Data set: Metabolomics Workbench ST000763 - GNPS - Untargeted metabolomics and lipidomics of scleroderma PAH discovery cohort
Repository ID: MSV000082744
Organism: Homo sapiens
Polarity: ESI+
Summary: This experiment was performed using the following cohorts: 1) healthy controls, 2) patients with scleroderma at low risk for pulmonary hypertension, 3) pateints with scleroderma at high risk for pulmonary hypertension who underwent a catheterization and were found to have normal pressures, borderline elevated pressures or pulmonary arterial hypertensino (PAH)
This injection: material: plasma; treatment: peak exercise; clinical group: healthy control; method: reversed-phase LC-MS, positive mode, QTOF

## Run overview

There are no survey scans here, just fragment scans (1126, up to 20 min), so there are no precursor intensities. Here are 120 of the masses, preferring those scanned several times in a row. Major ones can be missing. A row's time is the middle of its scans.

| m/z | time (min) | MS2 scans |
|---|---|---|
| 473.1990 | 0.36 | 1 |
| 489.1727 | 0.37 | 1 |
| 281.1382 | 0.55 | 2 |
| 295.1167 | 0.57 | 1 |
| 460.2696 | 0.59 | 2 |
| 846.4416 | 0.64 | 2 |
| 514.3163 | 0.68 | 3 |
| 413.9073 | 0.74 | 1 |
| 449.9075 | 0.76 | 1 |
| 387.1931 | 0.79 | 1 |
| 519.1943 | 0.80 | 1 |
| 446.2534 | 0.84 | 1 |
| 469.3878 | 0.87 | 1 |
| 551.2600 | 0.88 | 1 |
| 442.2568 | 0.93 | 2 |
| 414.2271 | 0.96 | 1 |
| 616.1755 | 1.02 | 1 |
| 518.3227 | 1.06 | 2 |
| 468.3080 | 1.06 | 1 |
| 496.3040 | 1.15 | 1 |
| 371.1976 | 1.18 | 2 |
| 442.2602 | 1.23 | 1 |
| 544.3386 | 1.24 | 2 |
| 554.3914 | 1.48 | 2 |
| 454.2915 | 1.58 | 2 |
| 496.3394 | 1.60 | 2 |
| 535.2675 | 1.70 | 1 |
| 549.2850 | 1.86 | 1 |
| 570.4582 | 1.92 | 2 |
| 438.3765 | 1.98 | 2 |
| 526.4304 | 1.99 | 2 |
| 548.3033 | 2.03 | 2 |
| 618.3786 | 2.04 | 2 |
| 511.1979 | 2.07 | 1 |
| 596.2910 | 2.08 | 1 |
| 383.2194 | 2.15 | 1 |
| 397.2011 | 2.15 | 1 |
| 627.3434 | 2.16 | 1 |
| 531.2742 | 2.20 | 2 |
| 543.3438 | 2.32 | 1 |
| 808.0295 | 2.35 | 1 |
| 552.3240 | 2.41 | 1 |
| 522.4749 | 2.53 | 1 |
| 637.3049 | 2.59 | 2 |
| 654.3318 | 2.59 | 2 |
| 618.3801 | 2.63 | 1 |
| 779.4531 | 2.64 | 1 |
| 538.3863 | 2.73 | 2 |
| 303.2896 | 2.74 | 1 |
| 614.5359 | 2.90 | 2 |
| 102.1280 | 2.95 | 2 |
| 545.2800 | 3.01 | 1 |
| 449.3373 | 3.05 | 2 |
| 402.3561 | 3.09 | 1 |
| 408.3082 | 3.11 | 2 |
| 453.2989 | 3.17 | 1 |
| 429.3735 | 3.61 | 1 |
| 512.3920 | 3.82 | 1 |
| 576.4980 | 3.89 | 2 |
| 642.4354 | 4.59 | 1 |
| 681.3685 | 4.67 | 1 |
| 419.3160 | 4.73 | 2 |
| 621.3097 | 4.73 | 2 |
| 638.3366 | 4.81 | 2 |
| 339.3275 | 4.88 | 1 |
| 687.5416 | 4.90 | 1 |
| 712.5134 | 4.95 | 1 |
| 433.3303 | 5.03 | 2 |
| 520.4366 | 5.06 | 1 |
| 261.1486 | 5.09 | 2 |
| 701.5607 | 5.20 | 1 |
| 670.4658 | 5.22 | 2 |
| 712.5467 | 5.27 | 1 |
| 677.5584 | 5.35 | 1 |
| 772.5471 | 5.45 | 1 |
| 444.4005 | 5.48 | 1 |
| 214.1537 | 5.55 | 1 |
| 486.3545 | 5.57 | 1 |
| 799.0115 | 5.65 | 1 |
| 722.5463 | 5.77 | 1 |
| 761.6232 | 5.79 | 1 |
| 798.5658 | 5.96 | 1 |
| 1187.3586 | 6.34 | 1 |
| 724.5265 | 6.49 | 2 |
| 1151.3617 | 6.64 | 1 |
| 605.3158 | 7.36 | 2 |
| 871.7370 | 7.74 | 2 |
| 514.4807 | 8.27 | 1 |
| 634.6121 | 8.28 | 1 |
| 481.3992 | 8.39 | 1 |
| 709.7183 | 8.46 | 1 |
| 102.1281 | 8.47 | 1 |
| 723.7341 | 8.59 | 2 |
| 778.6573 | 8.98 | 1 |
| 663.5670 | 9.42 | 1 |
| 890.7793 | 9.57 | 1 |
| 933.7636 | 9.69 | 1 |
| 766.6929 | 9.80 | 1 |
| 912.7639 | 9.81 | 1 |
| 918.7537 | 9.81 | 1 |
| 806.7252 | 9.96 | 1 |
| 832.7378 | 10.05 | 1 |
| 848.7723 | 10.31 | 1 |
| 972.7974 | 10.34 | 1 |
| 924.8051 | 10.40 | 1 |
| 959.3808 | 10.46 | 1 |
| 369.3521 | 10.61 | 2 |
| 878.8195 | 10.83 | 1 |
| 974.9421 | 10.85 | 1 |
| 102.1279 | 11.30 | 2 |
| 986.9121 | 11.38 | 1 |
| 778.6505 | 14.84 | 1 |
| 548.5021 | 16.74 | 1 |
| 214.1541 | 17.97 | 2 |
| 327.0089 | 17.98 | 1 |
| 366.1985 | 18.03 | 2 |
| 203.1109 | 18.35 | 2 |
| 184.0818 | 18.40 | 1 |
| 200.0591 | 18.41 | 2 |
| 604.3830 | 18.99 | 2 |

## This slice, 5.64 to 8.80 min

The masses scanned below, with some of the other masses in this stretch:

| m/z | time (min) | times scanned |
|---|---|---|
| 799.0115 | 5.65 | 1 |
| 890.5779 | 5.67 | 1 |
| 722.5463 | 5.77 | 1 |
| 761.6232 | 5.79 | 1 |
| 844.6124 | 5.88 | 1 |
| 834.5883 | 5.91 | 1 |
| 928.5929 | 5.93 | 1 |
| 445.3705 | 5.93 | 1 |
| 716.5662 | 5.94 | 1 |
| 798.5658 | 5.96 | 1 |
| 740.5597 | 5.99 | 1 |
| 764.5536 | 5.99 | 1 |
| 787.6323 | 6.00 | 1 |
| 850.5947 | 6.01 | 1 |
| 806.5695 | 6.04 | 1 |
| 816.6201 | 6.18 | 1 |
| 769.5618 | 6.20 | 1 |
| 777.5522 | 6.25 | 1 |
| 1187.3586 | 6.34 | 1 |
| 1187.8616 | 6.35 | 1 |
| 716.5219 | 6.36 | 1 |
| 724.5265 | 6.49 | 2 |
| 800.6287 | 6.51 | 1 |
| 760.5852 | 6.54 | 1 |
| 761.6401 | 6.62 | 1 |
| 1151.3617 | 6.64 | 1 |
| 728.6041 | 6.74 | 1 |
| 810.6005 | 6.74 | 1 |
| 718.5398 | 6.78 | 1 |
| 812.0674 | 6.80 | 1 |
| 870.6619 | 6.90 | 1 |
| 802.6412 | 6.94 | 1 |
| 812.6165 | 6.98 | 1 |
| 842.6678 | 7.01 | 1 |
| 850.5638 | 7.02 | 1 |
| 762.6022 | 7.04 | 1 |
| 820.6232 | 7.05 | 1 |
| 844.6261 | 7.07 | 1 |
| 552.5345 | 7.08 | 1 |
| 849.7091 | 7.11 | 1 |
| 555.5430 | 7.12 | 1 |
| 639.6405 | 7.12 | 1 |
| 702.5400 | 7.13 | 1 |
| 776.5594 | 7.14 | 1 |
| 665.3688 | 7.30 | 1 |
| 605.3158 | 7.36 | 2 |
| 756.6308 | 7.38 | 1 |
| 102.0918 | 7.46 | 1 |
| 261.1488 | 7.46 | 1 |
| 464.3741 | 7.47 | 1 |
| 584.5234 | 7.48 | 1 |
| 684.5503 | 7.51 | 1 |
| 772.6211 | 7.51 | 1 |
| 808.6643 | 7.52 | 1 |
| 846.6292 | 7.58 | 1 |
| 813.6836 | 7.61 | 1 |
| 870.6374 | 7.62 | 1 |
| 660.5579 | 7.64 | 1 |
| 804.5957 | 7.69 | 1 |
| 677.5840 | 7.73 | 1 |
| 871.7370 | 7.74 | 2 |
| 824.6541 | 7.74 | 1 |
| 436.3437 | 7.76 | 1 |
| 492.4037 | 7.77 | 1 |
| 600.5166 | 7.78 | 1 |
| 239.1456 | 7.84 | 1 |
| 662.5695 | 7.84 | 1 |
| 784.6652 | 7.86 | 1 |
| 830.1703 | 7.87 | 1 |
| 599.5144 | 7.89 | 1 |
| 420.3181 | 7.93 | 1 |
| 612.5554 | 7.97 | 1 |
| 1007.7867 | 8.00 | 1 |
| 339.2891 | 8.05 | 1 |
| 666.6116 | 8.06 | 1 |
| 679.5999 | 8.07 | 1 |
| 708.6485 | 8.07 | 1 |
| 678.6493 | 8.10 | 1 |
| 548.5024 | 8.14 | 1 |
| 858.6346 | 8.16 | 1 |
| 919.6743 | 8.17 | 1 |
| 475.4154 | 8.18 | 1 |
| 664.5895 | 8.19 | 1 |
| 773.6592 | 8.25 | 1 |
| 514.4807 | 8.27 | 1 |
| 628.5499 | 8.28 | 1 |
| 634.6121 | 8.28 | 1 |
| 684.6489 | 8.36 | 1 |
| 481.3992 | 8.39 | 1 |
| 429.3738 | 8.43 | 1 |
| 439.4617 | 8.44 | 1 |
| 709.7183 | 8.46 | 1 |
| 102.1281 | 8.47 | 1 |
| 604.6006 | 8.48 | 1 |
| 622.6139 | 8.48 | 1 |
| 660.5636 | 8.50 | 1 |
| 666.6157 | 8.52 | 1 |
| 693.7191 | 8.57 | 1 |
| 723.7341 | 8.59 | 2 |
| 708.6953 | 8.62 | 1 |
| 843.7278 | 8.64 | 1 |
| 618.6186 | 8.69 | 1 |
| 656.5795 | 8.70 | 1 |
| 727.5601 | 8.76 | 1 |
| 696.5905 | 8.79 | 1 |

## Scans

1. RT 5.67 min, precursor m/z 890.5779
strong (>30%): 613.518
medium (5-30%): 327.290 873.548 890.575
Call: phosphatidylinositol; PI 37:4; C46H81O13P; [M+NH4]+.
Assigned peaks: m/z 890.575 precursor; m/z 873.548 C46H82O13P+ (NH3 lost); m/z 613.518 C40H69O4+; m/z 327.290 C20H39O3+

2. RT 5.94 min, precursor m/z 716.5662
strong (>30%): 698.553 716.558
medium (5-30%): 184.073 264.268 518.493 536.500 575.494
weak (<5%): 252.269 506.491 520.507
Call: C40H77NO9, [M+H]+: HexCer 34:1;O3 or an isomer (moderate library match). Compound class: hexosylceramide.
Assigned peaks: m/z 698.553 C40H76NO8+ (H2O lost); m/z 536.500 C34H66NO3+; m/z 518.493 C34H64NO2+; m/z 506.491 C33H64NO2+; m/z 264.268 C18H34N+; m/z 252.269 C17H34N+

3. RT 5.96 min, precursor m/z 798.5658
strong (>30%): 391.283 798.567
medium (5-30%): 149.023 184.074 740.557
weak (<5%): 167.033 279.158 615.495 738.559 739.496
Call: A weak lead: PC 34:1;O, C42H82NO9P, [M+Na]+. A better scan would help confirm this. (p = 0.69).
Assigned peaks: m/z 798.567 precursor; m/z 738.559 C39H81NO9P+ (C3HNa lost); m/z 167.033 C8H7O4+; m/z 149.023 C8H5O3+

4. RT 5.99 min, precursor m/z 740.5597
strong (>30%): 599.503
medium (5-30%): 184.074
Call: Elutes with scan 3, and the two masses fit one molecule, C42H82NO9P, as [M+Na]+ there and [M+H-2H2O]+ here. So this ion is probably C42H79NO7P+.
Assigned peaks: m/z 599.503 C39H67O4+; m/z 184.074 C5H15NO4P+

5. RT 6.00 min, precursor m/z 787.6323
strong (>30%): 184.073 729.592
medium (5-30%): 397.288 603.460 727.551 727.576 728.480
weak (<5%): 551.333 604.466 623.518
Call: Likely the lipid SM 39:2;O3 (C44H87N2O7P, [M+H]+). (p = 0.70).
Assigned peaks: m/z 729.592 C41H82N2O6P+ (C3H6O lost); m/z 727.576 C41H80N2O6P+ (C3H8O lost); m/z 184.073 C5H15NO4P+

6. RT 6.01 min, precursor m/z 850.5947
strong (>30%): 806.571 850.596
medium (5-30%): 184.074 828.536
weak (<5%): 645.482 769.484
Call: Ion C48H85NO9P+, likely [M+H]+ of C48H84NO9P; structure open. (p = 0.81).
Assigned peaks: m/z 850.596 precursor; m/z 806.571 C46H81NO8P+ (C2H4O lost); m/z 645.482 C36H70O7P+; m/z 184.074 C5H15NO4P+

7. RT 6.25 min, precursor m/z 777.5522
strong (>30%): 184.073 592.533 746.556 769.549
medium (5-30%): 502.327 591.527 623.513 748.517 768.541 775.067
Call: Formula: undetermined. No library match.

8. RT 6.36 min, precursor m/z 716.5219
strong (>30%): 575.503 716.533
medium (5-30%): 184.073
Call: The ion is C39H75NO8P+. (p = 0.99). Class: Glycerophospholipids.
Assigned peaks: m/z 575.503 C37H67O4+; m/z 184.073 C5H15NO4P+

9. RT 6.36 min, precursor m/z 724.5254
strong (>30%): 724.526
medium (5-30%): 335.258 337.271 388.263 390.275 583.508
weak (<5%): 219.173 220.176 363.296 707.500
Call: Ion C41H75NO7P+, likely [M+H]+ of C41H74NO7P; structure open. (p = 0.98). Class: Glycerophospholipids.
Assigned peaks: m/z 724.526 precursor; m/z 707.500 C41H72O7P+ (NH3 lost); m/z 583.508 C39H67O3+; m/z 390.275 C20H41NO4P+; m/z 337.271 C21H37O3+; m/z 335.258 C21H35O3+; m/z 219.173 C15H23O+

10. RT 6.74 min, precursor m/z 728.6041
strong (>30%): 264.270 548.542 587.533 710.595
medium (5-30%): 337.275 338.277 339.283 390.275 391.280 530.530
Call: [M+H]+ of HexCer 18:1;O2/18:0, C42H81NO8 (rule-based lipid annotation).
Assigned peaks: m/z 710.595 C42H80NO7+ (H2O lost); m/z 548.542 C36H70NO2+; m/z 530.530 C36H68NO+; m/z 337.275 C21H37O3+; m/z 264.270 C18H34N+

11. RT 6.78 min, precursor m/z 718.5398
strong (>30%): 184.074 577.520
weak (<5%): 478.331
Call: The ion is C39H77NO8P+. (p = 0.99). Class: Glycerophospholipids.
Assigned peaks: m/z 577.520 C37H69O4+; m/z 478.331 C24H49NO6P+; m/z 184.074 C5H15NO4P+

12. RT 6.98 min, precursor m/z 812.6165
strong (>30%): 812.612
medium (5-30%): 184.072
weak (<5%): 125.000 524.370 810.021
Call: Ion C46H87NO8P+, likely [M+H]+ of C46H86NO8P; structure open. (p = 0.95). Class: Glycerophospholipids.
Assigned peaks: m/z 812.612 precursor; m/z 524.370 C26H55NO7P+; m/z 184.072 C5H15NO4P+; m/z 125.000 C2H6O4P+

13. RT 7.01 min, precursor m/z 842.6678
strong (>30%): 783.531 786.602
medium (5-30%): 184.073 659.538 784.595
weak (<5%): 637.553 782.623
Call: Ion C48H93NO8P+, likely [M+H]+ of C48H92NO8P; structure open. A better scan would help confirm this. (p = 0.74).
Assigned peaks: m/z 786.602 C44H85NO8P+ (C4H8 lost); m/z 659.538 C38H76O6P+; m/z 184.073 C5H15NO4P+

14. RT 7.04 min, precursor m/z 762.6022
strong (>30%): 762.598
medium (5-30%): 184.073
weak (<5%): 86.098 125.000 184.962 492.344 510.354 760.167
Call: Fragments are those of a phosphatidylcholine. Mass fits PC 34:0, C42H84NO8P, as [M+H]+.
Assigned peaks: m/z 762.598 precursor; m/z 510.354 C25H53NO7P+; m/z 492.344 C25H51NO6P+; m/z 184.073 C5H15NO4P+; m/z 125.000 C2H6O4P+

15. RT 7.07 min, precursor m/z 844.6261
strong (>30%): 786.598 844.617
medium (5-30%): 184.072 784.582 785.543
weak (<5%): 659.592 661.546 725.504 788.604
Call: Tentative composition C48H88NNaO7P+. A better scan would help confirm this. (p = 0.51).
Assigned peaks: m/z 844.617 precursor; m/z 785.543 C45H79NaO7P+ (C3H9N lost)

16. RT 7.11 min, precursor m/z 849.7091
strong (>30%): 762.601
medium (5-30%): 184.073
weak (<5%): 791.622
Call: The ion is C47H98N2O8P+. (p = 0.96).
Assigned peaks: m/z 791.622 C43H88N2O8P+ (C4H10 lost); m/z 762.601 C42H85NO8P+ (C5H13N lost); m/z 184.073 C5H15NO4P+

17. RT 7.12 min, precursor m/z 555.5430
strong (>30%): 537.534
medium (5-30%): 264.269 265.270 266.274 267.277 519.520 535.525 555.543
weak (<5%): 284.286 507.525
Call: Losses from the precursor: H2O to 537.534. Ranked ion formulas (unconfirmed): C34H71N2O3+, score 0.87. If right, neutral C34H70N2O3, [M+H]+. Assuming C34H71N2O3+: assigned product ions: 537.534 C34H69N2O2+, 264.269 C18H34N+. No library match.

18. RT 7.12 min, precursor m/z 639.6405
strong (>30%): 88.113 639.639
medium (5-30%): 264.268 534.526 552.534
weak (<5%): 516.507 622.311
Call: Fragments with one fitting formula: 88.113 C5H14N+. Ranked ion formulas (unconfirmed): C40H83N2O3+, score 0.42. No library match.

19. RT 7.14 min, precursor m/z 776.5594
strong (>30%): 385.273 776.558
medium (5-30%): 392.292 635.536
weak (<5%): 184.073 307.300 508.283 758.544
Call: The ion is C45H79NO7P+. (p = 1.00). Class: Glycerophospholipids.
Assigned peaks: m/z 776.558 precursor; m/z 508.283 C27H43NO6P+; m/z 307.300 C21H39O+; m/z 184.073 C5H15NO4P+

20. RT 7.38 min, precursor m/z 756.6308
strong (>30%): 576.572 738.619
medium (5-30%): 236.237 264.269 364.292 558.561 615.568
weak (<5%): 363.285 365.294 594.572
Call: Ion C44H86NO8+, likely [M+H]+ of C44H85NO8; structure open. (p = 0.98). Class: Sphingolipids.
Assigned peaks: m/z 738.619 C44H84NO7+ (H2O lost); m/z 615.568 C41H75O3+; m/z 576.572 C38H74NO2+; m/z 558.561 C38H72NO+; m/z 264.269 C18H34N+; m/z 236.237 C16H30N+

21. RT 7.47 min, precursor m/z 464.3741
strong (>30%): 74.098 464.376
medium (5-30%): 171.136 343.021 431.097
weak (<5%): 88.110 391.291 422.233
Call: Tentative composition C28H50NO4+. A better scan would help confirm this.

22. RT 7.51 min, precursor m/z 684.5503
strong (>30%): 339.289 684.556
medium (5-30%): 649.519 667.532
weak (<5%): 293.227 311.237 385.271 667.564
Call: Ion C43H74NO5+, likely [M+NH4]+ of C43H70O5; structure open. (p = 0.97). Class: Glycerolipids.
Assigned peaks: m/z 684.556 precursor; m/z 667.532 C43H71O5+ (NH3 lost); m/z 649.519 C43H69O4+ (H2O + NH3 lost); m/z 385.271 C25H37O3+; m/z 339.289 C21H39O3+; m/z 311.237 C22H31O+; m/z 293.227 C22H29+

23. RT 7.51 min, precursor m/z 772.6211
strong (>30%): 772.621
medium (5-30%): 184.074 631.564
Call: Ion C44H87NO7P+, likely [M+H]+ of C44H86NO7P; structure open. (p = 0.96). Class: Glycerophospholipids.
Assigned peaks: m/z 772.621 precursor; m/z 631.564 C41H75O4+; m/z 184.074 C5H15NO4P+

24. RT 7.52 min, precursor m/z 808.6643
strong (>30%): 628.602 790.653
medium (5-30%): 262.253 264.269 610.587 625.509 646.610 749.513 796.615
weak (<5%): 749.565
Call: Ion C48H90NO8+, likely [M+H]+ of C48H89NO8; structure open. (p = 0.97). Class: Sphingolipids.
Assigned peaks: m/z 790.653 C48H88NO7+ (H2O lost); m/z 646.610 C42H80NO3+; m/z 628.602 C42H78NO2+; m/z 264.269 C18H34N+; m/z 262.253 C18H32N+

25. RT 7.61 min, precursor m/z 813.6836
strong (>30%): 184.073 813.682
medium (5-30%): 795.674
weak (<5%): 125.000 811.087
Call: SM 42:2;O2, C47H93N2O6P, [M+H]+; sphingomyelin by its class-specific fragments.
Assigned peaks: m/z 813.682 precursor; m/z 795.674 C47H92N2O5P+ (H2O lost); m/z 184.073 C5H15NO4P+; m/z 125.000 C2H6O4P+

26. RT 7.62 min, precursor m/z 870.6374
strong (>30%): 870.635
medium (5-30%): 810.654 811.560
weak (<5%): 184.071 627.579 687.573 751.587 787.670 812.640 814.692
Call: Ion C50H90NNaO7P+, likely [M+Na]+ of C50H90NO7P; structure open. (p = 0.86). Class: Glycerophospholipids.
Assigned peaks: m/z 870.635 precursor; m/z 811.560 C47H81NaO7P+ (C3H9N lost)

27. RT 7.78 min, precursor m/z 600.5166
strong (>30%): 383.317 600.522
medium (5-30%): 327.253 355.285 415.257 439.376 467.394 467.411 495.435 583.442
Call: triacylglycerol; TG 32:0; C35H66O6; [M+NH4]+.
Assigned peaks: m/z 600.522 precursor; m/z 467.411 C29H55O4+; m/z 439.376 C27H51O4+; m/z 383.317 C23H43O4+; m/z 355.285 C21H39O4+; m/z 327.253 C19H35O4+

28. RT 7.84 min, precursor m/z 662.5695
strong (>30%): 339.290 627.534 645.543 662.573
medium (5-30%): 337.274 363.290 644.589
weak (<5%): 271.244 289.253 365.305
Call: Level 3: DG 18:1_20:3 | C41H72O5 | [M+NH4]+.
Assigned peaks: m/z 662.573 precursor; m/z 645.543 C41H73O5+ (NH3 lost); m/z 627.534 C41H71O4+ (H2O + NH3 lost); m/z 365.305 C23H41O3+; m/z 363.290 C23H39O3+; m/z 339.290 C21H39O3+; m/z 337.274 C21H37O3+; m/z 289.253 C20H33O+

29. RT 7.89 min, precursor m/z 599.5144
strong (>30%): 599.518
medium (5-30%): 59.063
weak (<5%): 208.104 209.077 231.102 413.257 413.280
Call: Tentative composition C38H67N2O3+. This ion alone may not settle the call.

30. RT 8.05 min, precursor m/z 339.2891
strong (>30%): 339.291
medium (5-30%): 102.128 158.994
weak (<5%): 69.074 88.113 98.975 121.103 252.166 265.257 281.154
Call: Fragments with one fitting formula: 102.128 C6H16N+. Formula: undetermined. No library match.

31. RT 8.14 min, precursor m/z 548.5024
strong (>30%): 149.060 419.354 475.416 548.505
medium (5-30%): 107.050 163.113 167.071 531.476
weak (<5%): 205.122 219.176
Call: The ion is C35H66NO3+. (p = 1.00). Class: Fatty Acyls.
Assigned peaks: m/z 548.505 precursor; m/z 531.476 C35H63O3+ (NH3 lost); m/z 475.416 C31H55O3+ (C4H11N lost); m/z 419.354 C27H47O3+; m/z 167.071 C9H11O3+; m/z 163.113 C11H15O+; m/z 149.060 C9H9O2+; m/z 107.050 C7H7O+

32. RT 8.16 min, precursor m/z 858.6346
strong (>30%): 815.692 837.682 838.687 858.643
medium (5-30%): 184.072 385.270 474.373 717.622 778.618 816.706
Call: The ion is C51H89NO7P+. A better scan would help confirm this.

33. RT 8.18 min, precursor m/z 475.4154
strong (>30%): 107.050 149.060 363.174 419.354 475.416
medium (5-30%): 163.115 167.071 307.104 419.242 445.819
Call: Ion C31H55O3+, likely [M+H]+ of C31H54O3; structure open. (p = 0.91). Class: Fatty Acyls. A better scan would help confirm this.
Ranked candidates for C31H54O3 [M+H]+: octadecyl 3-(3-tert-butyl-4-hydroxyphenyl)propanoate, CCCCCCCCCCCCCCCCCCOC(=O)CCc1ccc(O)c(C(C)(C)C)c1, p=0.41; tetradecyl 3-(3,5-ditert-butyl-4-hydroxyphenyl)propanoate, CCCCCCCCCCCCCCOC(=O)CCc1cc(C(C)(C)C)c(O)c(C(C)(C)C)c1, p=0.09; octadecyl 3-(3-butan-2-yl-4-hydroxyphenyl)propanoate, CCCCCCCCCCCCCCCCCCOC(=O)CCc1ccc(O)c(C(C)CC)c1, p=0.06; octadecyl 3-(2-tert-butyl-4-hydroxyphenyl)propanoate, CCCCCCCCCCCCCCCCCCOC(=O)CCc1ccc(O)cc1C(C)(C)C, p=0.05; CC(C)CCCCCCCCCCCOC(=O)CCc1cc(C(C)(C)C)c(O)c(C(C)(C)C)c1, p=0.03; something else, p=0.36
Assigned peaks: m/z 475.416 precursor; m/z 419.354 C27H47O3+ (C4H8 lost); m/z 167.071 C9H11O3+; m/z 149.060 C9H9O2+; m/z 107.050 C7H7O+

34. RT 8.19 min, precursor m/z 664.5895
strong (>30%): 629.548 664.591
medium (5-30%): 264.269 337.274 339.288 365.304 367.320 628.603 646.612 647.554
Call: Tentative composition C41H78NO5+.
Assigned peaks: m/z 664.591 precursor; m/z 629.548 C41H73O4+ (H2O + NH3 lost); m/z 367.320 C23H43O3+; m/z 365.304 C23H41O3+; m/z 339.288 C21H39O3+; m/z 337.274 C21H37O3+; m/z 264.269 C18H34N+

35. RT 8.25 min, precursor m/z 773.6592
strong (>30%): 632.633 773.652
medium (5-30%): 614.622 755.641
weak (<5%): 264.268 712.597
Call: A weak lead: PE-Cer 42:1;O2, C44H89N2O6P, [M+H]+. (p = 0.70).
Assigned peaks: m/z 773.652 precursor; m/z 755.641 C44H88N2O5P+ (H2O lost); m/z 632.633 C42H82NO2+; m/z 614.622 C42H80NO+; m/z 264.268 C18H34N+

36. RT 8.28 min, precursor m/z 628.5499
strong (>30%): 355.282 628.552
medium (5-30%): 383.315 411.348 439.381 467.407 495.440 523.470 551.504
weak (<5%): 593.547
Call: Lipid: TG 34:0 (C37H70O6, [M+NH4]+). Only the total of carbons and double bonds is known.
Assigned peaks: m/z 628.552 precursor; m/z 551.504 C35H67O4+ (C2H7NO2 lost); m/z 523.470 C33H63O4+; m/z 495.440 C31H59O4+; m/z 467.407 C29H55O4+; m/z 439.381 C27H51O4+; m/z 411.348 C25H47O4+; m/z 383.315 C23H43O4+; m/z 355.282 C21H39O4+

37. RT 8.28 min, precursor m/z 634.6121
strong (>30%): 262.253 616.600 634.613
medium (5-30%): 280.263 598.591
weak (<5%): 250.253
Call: Ion C41H80NO3+, likely [M+H]+ of C41H79NO3; structure open. (p = 0.99).
Assigned peaks: m/z 634.613 precursor; m/z 616.600 C41H78NO2+ (H2O lost); m/z 598.591 C41H76NO+ (2 H2O lost); m/z 280.263 C18H34NO+; m/z 262.253 C18H32N+

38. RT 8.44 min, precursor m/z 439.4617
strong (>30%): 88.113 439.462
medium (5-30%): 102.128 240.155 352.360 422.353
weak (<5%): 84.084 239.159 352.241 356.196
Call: Fragments with one fitting formula: 102.128 C6H16N+, 88.113 C5H14N+. Ranked ion formulas (unconfirmed): C28H59N2O+, score 0.31. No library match.

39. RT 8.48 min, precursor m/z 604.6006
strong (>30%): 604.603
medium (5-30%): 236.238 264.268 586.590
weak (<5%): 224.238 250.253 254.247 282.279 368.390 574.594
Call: The ion is C40H78NO2+. (p = 0.99).
Assigned peaks: m/z 604.603 precursor; m/z 586.590 C40H76NO+ (H2O lost); m/z 574.594 C39H76NO+ (CH2O lost); m/z 368.390 C24H50NO+; m/z 282.279 C18H36NO+; m/z 264.268 C18H34N+; m/z 254.247 C16H32NO+; m/z 250.253 C17H32N+; m/z 236.238 C16H30N+; m/z 224.238 C15H30N+

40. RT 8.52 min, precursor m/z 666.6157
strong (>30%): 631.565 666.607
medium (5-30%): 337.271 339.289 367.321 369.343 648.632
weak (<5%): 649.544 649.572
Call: Ranked ion formulas (unconfirmed): C40H80N3O4+, score 0.34. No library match.

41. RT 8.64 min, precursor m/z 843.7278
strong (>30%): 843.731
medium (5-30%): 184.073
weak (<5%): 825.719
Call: Likely the lipid SM 44:1;O2 (C49H99N2O6P, [M+H]+). (p = 0.89).
Assigned peaks: m/z 843.731 precursor; m/z 825.719 C49H98N2O5P+ (H2O lost); m/z 184.073 C5H15NO4P+

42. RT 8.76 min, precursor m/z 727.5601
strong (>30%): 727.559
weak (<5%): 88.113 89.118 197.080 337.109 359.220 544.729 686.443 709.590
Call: Tentative composition C47H76NaO4+. This ion alone may not settle the call.

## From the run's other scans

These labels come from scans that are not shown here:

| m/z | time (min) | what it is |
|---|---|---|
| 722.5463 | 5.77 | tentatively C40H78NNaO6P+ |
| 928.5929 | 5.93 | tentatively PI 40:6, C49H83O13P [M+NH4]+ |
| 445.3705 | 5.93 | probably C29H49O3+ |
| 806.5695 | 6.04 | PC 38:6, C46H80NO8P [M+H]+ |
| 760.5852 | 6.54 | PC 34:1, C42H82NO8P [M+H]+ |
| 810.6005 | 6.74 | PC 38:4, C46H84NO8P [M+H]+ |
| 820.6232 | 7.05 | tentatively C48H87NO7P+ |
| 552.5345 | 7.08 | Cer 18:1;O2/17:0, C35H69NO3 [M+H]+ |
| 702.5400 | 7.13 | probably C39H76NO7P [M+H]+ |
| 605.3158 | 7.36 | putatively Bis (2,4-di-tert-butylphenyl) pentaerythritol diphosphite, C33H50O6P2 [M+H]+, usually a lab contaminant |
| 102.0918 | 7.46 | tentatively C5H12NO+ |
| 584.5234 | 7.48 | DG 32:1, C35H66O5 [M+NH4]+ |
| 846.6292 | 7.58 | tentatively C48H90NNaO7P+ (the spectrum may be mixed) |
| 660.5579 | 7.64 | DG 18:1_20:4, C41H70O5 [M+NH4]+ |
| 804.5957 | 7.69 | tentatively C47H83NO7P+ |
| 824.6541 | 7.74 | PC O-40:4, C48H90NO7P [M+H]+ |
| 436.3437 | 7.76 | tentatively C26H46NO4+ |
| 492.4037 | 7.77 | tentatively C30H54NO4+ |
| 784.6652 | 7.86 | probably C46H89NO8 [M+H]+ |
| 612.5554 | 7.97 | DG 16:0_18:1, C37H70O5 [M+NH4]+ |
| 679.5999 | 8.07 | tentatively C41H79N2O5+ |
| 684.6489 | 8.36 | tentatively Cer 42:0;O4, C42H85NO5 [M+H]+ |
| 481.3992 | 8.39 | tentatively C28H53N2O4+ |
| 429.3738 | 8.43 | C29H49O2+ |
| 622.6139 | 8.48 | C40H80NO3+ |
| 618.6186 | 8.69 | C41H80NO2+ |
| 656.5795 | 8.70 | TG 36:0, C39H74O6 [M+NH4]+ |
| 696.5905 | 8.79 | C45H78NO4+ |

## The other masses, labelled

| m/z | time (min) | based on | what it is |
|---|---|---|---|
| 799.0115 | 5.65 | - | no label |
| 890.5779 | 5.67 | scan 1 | PI 37:4, C46H81O13P [M+NH4]+ |
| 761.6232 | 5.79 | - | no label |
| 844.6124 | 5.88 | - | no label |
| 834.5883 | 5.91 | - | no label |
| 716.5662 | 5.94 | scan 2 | tentatively HexCer 34:1;O3 or an isomer, C40H77NO9 [M+H]+ |
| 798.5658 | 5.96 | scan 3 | tentatively PC 34:1;O, C42H82NO9P [M+Na]+ |
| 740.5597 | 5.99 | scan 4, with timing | probably [M+H-2H2O]+ of the molecule that gives 798.5658 (tentatively PC 34:1;O) |
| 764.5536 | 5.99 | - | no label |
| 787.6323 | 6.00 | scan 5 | likely SM 39:2;O3, C44H87N2O7P [M+H]+ |
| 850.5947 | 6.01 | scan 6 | probably C48H84NO9P [M+H]+ |
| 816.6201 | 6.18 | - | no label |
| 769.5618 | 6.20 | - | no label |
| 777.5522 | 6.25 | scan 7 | no label |
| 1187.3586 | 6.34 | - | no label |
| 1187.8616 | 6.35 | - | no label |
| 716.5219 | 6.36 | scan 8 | C39H75NO8P+ |
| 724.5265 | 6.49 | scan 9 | probably C41H74NO7P [M+H]+ |
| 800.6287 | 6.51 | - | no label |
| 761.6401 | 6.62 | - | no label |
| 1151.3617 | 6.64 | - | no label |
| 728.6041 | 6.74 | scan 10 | HexCer 18:1;O2/18:0, C42H81NO8 [M+H]+ |
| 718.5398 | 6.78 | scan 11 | C39H77NO8P+ |
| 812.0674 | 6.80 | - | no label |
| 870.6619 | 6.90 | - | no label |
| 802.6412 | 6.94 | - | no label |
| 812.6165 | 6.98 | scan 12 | probably C46H86NO8P [M+H]+ |
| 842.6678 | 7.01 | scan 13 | probably C48H92NO8P [M+H]+ |
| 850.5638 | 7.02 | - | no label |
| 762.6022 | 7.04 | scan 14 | PC 34:0, C42H84NO8P [M+H]+ |
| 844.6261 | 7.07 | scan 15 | tentatively C48H88NNaO7P+ |
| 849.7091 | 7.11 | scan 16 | C47H98N2O8P+ |
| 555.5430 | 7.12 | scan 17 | no label |
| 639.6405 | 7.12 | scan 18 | no label |
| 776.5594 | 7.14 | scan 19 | C45H79NO7P+ |
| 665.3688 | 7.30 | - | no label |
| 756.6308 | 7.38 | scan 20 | probably C44H85NO8 [M+H]+ |
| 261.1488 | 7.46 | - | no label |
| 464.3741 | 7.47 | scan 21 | tentatively C28H50NO4+ |
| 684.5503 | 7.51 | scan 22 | probably C43H70O5 [M+NH4]+ |
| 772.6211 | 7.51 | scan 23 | probably C44H86NO7P [M+H]+ |
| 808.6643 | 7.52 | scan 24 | probably C48H89NO8 [M+H]+ |
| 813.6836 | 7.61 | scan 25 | SM 42:2;O2, C47H93N2O6P [M+H]+ |
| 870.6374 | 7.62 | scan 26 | probably C50H90NO7P [M+Na]+ |
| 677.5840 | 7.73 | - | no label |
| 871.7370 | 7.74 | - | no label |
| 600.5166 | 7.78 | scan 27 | TG 32:0, C35H66O6 [M+NH4]+ |
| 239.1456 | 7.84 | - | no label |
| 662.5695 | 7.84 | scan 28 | DG 18:1_20:3, C41H72O5 [M+NH4]+ |
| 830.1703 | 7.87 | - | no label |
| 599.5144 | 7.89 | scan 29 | tentatively C38H67N2O3+ |
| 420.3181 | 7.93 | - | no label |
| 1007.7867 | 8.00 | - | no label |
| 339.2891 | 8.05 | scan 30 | no label |
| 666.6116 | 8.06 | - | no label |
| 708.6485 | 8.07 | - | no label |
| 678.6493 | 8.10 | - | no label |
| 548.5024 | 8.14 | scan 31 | C35H66NO3+ |
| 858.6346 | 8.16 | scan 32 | probably C51H89NO7P+ |
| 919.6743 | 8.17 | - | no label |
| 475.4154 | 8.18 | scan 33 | probably C31H54O3 [M+H]+ |
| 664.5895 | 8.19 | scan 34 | tentatively C41H78NO5+ |
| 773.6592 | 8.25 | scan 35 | tentatively PE-Cer 42:1;O2, C44H89N2O6P [M+H]+ |
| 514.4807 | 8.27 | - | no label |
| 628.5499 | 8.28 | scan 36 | TG 34:0, C37H70O6 [M+NH4]+ |
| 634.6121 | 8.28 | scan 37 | probably C41H79NO3 [M+H]+ |
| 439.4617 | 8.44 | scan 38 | no label |
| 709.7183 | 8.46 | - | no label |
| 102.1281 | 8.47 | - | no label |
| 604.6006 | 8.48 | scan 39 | C40H78NO2+ |
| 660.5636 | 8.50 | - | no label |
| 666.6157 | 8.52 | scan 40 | no label |
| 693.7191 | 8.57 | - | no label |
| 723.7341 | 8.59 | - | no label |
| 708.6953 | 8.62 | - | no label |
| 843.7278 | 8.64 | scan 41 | likely SM 44:1;O2, C49H99N2O6P [M+H]+ |
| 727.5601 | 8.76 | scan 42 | tentatively C47H76NaO4+ |

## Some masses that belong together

- At 5.96 min, 2 masses probably come from one molecule, tentatively PC 34:1;O (C42H82NO9P): 798.5658 [M+Na]+ and 740.5597 [M+H-2H2O]+.